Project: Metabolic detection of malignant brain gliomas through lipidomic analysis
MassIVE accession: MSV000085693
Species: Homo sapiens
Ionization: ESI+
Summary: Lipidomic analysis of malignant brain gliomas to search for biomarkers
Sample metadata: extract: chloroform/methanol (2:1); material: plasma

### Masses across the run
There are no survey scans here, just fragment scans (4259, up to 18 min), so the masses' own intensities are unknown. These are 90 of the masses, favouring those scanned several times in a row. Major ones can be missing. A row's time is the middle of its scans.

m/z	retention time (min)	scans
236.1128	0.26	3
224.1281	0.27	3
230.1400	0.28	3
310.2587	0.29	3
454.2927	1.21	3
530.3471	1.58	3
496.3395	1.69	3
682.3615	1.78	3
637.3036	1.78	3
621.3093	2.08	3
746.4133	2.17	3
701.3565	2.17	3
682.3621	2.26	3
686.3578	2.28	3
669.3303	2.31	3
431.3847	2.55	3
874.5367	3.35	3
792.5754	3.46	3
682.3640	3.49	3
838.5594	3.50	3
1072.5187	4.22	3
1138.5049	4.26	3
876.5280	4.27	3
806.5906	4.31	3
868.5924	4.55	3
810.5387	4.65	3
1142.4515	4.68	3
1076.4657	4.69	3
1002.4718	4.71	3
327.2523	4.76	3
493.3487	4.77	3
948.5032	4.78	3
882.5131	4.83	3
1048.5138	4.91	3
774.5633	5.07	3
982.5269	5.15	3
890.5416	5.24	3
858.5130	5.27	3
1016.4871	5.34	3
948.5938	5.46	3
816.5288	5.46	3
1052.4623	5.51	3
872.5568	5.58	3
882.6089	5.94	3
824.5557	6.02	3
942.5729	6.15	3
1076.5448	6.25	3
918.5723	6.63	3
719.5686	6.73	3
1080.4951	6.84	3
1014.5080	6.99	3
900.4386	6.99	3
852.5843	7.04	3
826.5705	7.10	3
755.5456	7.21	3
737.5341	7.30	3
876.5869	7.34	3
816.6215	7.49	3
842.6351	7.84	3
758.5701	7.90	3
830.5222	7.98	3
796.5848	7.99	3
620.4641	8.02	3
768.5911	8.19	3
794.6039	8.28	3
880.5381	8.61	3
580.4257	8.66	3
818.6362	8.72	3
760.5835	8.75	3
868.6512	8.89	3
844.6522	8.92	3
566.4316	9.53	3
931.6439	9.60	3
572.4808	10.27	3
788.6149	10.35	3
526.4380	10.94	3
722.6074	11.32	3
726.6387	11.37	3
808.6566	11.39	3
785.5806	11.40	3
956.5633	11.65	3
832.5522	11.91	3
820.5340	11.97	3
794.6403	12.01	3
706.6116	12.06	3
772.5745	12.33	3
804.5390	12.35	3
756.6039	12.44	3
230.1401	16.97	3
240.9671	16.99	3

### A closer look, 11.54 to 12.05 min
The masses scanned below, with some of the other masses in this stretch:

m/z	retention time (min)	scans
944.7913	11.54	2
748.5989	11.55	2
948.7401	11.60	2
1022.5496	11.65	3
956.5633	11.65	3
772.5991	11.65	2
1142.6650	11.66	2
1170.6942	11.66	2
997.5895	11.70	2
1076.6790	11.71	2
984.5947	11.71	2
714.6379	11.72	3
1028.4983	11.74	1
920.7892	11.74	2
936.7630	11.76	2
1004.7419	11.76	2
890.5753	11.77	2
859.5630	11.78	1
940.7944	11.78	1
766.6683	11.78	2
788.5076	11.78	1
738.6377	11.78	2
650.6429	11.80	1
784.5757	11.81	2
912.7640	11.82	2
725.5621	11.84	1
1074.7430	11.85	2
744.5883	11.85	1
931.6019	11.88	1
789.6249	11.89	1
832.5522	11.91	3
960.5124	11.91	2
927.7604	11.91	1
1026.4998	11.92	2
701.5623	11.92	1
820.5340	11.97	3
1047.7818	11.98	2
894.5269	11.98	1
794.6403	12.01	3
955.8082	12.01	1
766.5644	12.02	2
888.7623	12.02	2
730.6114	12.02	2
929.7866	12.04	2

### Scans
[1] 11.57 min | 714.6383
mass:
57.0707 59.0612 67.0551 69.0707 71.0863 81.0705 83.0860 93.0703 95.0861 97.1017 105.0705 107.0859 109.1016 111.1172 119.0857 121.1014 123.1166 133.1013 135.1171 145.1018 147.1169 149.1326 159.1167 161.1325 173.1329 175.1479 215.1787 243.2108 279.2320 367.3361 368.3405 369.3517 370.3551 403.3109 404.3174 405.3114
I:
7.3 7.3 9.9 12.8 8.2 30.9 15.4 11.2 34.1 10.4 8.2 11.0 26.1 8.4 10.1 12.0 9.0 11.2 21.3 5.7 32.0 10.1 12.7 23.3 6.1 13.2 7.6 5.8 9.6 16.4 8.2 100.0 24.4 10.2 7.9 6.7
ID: Peaks explained: 369.3517 C27H45+, 161.1325 C12H17+, 147.1169 C11H15+, 109.1016 C8H13+, 95.0861 C7H11+, 81.0705 C6H9+. Ion formula probably C46H84NO4+. (p = 0.76)

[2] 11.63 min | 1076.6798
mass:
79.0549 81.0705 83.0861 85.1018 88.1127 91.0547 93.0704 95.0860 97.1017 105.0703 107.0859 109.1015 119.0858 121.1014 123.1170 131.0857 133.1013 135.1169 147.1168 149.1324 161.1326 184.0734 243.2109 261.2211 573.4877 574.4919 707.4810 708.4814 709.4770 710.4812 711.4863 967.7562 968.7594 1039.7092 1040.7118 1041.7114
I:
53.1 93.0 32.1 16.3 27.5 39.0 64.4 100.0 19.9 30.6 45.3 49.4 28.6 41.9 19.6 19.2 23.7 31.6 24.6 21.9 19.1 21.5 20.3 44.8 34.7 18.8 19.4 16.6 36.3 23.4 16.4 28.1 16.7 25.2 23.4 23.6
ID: Precursor loses HCl to 1040.7118. By mass alone: 109.1015 C8H13+, 95.0860 C7H11+, 93.0704 C7H9+, 81.0705 C6H9+, 79.0549 C6H7+. No formula scored well. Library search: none.

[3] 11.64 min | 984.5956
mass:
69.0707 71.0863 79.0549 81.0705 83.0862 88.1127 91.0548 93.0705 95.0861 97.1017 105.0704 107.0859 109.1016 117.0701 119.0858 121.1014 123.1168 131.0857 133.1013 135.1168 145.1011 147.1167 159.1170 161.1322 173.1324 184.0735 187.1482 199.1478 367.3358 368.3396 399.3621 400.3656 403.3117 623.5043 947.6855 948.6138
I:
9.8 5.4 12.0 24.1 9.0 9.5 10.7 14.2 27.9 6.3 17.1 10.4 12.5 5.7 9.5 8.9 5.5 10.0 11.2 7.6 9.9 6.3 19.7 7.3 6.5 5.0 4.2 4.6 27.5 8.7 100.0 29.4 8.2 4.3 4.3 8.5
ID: By mass alone: 159.1170 C12H15+, 105.0704 C8H9+, 95.0861 C7H11+, 93.0705 C7H9+, 81.0705 C6H9+. No formula scored well. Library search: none.

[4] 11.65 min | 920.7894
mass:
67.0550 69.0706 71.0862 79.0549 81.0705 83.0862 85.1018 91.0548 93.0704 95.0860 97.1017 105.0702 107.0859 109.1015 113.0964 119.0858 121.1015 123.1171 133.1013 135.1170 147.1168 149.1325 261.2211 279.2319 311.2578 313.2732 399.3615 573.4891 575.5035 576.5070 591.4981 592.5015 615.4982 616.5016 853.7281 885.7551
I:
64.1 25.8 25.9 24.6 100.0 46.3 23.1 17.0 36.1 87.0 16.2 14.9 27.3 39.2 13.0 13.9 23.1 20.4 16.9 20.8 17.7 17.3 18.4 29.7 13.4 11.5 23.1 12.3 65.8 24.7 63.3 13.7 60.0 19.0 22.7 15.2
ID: Precursor loses H2O + NH3 to 885.7551. Assigned ions: 591.4981 C37H67O5+, 575.5035 C37H67O4+, 95.0860 C7H11+, 83.0862 C6H11+, 81.0705 C6H9+, 67.0550 C5H7+. Ion formula probably C56H106NO8+.

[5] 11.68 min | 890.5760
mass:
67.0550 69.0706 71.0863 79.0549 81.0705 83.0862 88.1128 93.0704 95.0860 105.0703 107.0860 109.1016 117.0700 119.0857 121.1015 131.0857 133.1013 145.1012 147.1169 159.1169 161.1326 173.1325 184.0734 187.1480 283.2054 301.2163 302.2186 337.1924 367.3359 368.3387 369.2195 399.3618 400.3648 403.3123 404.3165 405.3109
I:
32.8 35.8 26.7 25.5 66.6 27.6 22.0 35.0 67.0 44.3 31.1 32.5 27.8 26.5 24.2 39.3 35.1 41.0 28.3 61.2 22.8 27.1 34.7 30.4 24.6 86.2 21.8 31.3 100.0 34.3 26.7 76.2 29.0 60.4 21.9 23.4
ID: By mass alone: 131.0857 C10H11+, 105.0703 C8H9+, 95.0860 C7H11+, 81.0705 C6H9+, 69.0706 C5H9+. No formula scored well. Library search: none.

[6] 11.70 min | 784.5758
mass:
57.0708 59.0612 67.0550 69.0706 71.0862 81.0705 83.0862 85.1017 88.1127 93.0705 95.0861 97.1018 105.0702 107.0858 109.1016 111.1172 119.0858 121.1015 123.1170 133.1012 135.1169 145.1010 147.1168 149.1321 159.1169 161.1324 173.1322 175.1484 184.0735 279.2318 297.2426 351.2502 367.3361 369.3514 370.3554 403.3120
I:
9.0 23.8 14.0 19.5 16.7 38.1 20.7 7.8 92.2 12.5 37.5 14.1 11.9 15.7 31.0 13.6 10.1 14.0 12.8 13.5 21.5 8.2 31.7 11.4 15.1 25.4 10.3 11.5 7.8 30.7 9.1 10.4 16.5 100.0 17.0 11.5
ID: By mass alone: 109.1016 C8H13+, 95.0861 C7H11+, 88.1127 C5H14N+, 81.0705 C6H9+, 59.0612 C2H7N2+. No formula scored well. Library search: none.

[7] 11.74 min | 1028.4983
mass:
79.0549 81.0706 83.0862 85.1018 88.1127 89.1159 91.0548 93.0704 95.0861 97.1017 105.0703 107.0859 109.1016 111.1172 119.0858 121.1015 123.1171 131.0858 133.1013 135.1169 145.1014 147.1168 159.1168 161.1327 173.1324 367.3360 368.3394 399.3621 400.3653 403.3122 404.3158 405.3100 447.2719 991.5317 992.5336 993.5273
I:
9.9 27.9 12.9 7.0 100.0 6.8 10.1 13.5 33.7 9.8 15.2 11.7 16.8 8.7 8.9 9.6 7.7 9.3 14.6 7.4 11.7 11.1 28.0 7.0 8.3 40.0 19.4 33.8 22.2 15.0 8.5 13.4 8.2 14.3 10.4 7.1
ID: By mass alone: 109.1016 C8H13+, 105.0703 C8H9+, 95.0861 C7H11+, 88.1127 C5H14N+, 81.0706 C6H9+. No formula scored well. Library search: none.

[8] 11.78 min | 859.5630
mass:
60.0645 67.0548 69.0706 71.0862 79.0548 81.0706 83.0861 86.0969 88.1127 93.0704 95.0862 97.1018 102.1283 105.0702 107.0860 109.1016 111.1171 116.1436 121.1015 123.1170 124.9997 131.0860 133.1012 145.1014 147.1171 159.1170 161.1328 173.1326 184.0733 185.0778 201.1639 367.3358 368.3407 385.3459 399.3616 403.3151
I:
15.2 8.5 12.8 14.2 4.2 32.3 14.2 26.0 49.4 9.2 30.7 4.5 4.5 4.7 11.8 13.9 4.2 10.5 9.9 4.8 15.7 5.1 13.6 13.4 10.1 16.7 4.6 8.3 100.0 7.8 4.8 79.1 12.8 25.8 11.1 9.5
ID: By mass alone: 159.1170 C12H15+, 95.0862 C7H11+, 88.1127 C5H14N+, 86.0969 C5H12N+, 81.0706 C6H9+. No formula scored well. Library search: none.

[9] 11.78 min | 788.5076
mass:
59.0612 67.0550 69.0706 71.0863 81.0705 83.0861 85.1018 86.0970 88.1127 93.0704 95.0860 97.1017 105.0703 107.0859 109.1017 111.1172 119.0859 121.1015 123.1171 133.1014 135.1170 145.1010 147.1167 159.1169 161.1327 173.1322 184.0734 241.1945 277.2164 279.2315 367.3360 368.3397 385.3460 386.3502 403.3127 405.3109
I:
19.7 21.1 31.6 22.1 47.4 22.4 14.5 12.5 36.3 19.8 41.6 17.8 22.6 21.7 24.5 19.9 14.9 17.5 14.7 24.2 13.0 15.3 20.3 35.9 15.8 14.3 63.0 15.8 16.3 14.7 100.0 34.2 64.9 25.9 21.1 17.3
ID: By mass alone: 159.1169 C12H15+, 95.0860 C7H11+, 88.1127 C5H14N+, 81.0705 C6H9+, 69.0706 C5H9+. No formula scored well. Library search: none.

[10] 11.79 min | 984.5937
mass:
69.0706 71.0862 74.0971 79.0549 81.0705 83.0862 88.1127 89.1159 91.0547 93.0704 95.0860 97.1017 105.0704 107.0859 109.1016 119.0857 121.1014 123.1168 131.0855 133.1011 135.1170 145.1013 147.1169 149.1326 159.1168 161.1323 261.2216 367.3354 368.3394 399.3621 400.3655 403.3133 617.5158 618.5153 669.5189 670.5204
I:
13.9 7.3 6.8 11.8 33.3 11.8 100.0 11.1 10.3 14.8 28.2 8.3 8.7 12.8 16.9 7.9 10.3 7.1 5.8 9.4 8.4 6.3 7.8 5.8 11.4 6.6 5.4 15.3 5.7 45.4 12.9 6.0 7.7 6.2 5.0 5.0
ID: By mass alone: 109.1016 C8H13+, 95.0860 C7H11+, 93.0704 C7H9+, 88.1127 C5H14N+, 81.0705 C6H9+. No formula scored well. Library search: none.

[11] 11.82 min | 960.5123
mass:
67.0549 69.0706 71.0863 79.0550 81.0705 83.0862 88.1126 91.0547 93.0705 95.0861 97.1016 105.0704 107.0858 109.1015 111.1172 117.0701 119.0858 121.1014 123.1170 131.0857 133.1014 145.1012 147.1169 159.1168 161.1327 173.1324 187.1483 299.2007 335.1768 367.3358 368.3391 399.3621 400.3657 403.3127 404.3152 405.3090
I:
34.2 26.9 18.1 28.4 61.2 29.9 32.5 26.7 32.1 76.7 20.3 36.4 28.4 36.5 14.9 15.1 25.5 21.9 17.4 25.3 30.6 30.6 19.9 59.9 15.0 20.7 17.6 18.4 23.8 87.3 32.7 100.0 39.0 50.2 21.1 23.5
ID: By mass alone: 109.1015 C8H13+, 105.0704 C8H9+, 95.0861 C7H11+, 81.0705 C6H9+, 67.0549 C5H7+. No formula scored well. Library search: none.

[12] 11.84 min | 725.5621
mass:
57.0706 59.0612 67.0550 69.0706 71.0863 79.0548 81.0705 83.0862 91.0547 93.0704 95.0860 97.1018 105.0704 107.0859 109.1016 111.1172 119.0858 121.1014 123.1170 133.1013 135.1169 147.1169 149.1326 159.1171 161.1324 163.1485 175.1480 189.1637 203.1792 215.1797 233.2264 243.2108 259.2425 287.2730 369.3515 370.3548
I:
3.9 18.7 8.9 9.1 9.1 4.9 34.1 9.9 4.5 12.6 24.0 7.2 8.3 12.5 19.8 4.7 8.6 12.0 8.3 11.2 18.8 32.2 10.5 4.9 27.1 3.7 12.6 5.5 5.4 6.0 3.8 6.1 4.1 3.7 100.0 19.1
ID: By mass alone: 147.1169 C11H15+, 135.1169 C10H15+, 109.1016 C8H13+, 95.0860 C7H11+, 81.0705 C6H9+. No formula scored well. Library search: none.

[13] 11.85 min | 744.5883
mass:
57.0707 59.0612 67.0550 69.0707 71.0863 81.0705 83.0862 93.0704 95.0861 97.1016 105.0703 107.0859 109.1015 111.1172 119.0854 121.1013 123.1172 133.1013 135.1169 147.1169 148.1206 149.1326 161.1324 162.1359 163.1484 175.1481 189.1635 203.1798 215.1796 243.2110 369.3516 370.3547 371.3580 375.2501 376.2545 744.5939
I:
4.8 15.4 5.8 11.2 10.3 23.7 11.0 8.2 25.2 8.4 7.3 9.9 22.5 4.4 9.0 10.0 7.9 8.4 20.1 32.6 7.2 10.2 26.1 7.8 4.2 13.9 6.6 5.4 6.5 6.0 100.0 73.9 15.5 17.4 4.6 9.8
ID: By mass alone: 147.1169 C11H15+, 135.1169 C10H15+, 109.1015 C8H13+, 95.0861 C7H11+, 81.0705 C6H9+. No formula scored well. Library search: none.

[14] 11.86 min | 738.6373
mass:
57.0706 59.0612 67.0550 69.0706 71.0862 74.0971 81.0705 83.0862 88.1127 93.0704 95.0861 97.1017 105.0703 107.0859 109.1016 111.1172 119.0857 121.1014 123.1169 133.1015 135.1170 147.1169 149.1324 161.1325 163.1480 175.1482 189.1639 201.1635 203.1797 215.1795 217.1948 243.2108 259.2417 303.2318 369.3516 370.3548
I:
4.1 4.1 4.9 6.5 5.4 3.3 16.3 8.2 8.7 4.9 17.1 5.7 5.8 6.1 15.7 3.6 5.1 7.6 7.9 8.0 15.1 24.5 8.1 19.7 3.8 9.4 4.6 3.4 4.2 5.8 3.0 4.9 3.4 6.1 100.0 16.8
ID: Fragment formulas: 369.3516 C27H45+, 147.1169 C11H15+. [M+NH4]+ of C48H80O4; a weak lead is CCCCCC1CCC(C2CCC(OC(=O)CCC(=O)OC3CCC4(C)C(=CCC5C4CCC4(C)C(C(C)CCCC(C)C)CCC54)C3)CC2)CC1 or something close to it. (p = 0.51). Class: Steroids and steroid derivatives.
Chance of each structure for C48H80O4 [M+NH4]+:
  0.22 CCCCCC1CCC(C2CCC(OC(=O)CCC(=O)OC3CCC4(C)C(=CCC5C4CCC4(C)C(C(C)CCCC(C)C)CCC54)C3)CC2)CC1
  0.03 CCCCCc1cc(CO)c(CCCCCCCCCCC(=O)OC2CCC3(C)C(=CCC4C3CCC3(C)C(C(C)CCCC(C)C)CCC43)C2)o1 (in silico)
  0.75 none of these

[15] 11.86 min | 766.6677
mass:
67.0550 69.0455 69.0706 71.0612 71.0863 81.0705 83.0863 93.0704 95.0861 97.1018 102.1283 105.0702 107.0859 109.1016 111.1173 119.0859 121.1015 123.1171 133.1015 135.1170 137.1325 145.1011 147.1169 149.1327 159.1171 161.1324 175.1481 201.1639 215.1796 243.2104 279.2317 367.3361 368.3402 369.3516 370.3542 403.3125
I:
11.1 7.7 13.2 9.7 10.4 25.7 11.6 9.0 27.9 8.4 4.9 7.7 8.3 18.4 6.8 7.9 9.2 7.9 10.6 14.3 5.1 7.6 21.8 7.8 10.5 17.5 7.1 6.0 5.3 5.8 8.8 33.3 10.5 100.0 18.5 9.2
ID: Fragment formulas: 369.3516 C27H45+, 367.3361 C27H43+, 95.0861 C7H11+. Ion C50H88NO4+, likely [M+NH4]+ of C50H84O4; structure open. (p = 0.76)

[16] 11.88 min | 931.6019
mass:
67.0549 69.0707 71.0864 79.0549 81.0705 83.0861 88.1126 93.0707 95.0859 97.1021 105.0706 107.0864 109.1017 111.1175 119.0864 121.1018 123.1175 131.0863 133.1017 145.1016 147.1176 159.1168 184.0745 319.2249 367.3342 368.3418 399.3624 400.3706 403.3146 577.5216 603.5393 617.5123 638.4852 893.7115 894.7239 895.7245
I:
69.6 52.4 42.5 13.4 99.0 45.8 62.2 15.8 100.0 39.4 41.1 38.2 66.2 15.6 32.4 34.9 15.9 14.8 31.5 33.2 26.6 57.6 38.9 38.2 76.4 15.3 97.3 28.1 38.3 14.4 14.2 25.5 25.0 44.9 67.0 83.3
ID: By mass alone: 109.1017 C8H13+, 95.0859 C7H11+, 88.1126 C5H14N+, 81.0705 C6H9+, 67.0549 C5H7+. No formula scored well. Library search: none.

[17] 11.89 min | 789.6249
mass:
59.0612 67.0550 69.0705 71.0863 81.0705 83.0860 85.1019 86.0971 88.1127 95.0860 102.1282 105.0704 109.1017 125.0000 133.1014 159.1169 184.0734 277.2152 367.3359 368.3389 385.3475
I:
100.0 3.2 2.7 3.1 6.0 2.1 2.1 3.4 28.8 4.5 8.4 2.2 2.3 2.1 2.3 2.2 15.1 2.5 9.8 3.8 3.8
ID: By mass alone: 102.1282 C6H16N+, 88.1127 C5H14N+, 81.0705 C6H9+, 59.0612 C2H7N2+. No formula scored well. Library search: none.

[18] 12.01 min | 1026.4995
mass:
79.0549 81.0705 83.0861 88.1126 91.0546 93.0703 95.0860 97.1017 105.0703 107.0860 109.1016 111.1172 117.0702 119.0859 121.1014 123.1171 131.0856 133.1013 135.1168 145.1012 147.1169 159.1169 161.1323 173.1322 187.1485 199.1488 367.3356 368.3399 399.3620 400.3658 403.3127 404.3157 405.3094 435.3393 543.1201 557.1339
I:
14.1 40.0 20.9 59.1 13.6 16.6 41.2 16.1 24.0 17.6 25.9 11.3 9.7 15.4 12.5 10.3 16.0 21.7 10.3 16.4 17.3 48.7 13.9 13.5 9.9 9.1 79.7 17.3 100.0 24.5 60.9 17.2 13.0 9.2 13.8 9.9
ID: By mass alone: 109.1016 C8H13+, 105.0703 C8H9+, 95.0860 C7H11+, 88.1126 C5H14N+, 81.0705 C6H9+. No formula scored well. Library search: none.

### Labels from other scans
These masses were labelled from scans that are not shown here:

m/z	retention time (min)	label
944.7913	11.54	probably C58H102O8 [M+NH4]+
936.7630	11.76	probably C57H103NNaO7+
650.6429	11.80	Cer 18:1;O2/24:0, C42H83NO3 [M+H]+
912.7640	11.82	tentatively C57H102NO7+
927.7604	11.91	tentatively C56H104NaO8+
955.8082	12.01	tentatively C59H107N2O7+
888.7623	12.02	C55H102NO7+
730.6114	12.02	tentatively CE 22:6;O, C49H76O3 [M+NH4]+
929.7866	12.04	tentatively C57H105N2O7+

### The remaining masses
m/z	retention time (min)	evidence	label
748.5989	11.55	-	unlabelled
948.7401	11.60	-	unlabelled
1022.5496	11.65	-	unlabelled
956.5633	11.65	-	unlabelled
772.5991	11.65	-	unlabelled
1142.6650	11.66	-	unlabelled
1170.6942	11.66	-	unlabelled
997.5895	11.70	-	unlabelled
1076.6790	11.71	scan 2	unlabelled
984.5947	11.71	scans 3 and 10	unlabelled
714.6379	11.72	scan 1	tentatively C46H84NO4+
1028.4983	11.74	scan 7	unlabelled
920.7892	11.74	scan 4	tentatively C56H106NO8+
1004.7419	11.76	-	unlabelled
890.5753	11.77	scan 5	unlabelled
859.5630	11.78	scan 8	unlabelled
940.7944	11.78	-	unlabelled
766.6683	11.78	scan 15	probably C50H84O4 [M+NH4]+
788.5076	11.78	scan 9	unlabelled
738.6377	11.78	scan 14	tentatively CCCCCC1CCC(C2CCC(OC(=O)CCC(=O)OC3CCC4(C)C(=CCC5C4CCC4(C)C(C(C)CCCC(C)C)CCC54)C3)CC2)CC1 or an isomer, C48H80O4 [M+NH4]+
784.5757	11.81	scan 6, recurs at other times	unlabelled (perhaps background, or a peak's tail)
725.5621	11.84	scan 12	unlabelled
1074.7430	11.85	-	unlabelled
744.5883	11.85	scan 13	unlabelled
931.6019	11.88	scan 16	unlabelled
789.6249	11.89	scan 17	unlabelled
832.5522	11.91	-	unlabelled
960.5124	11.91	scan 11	unlabelled
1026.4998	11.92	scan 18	unlabelled
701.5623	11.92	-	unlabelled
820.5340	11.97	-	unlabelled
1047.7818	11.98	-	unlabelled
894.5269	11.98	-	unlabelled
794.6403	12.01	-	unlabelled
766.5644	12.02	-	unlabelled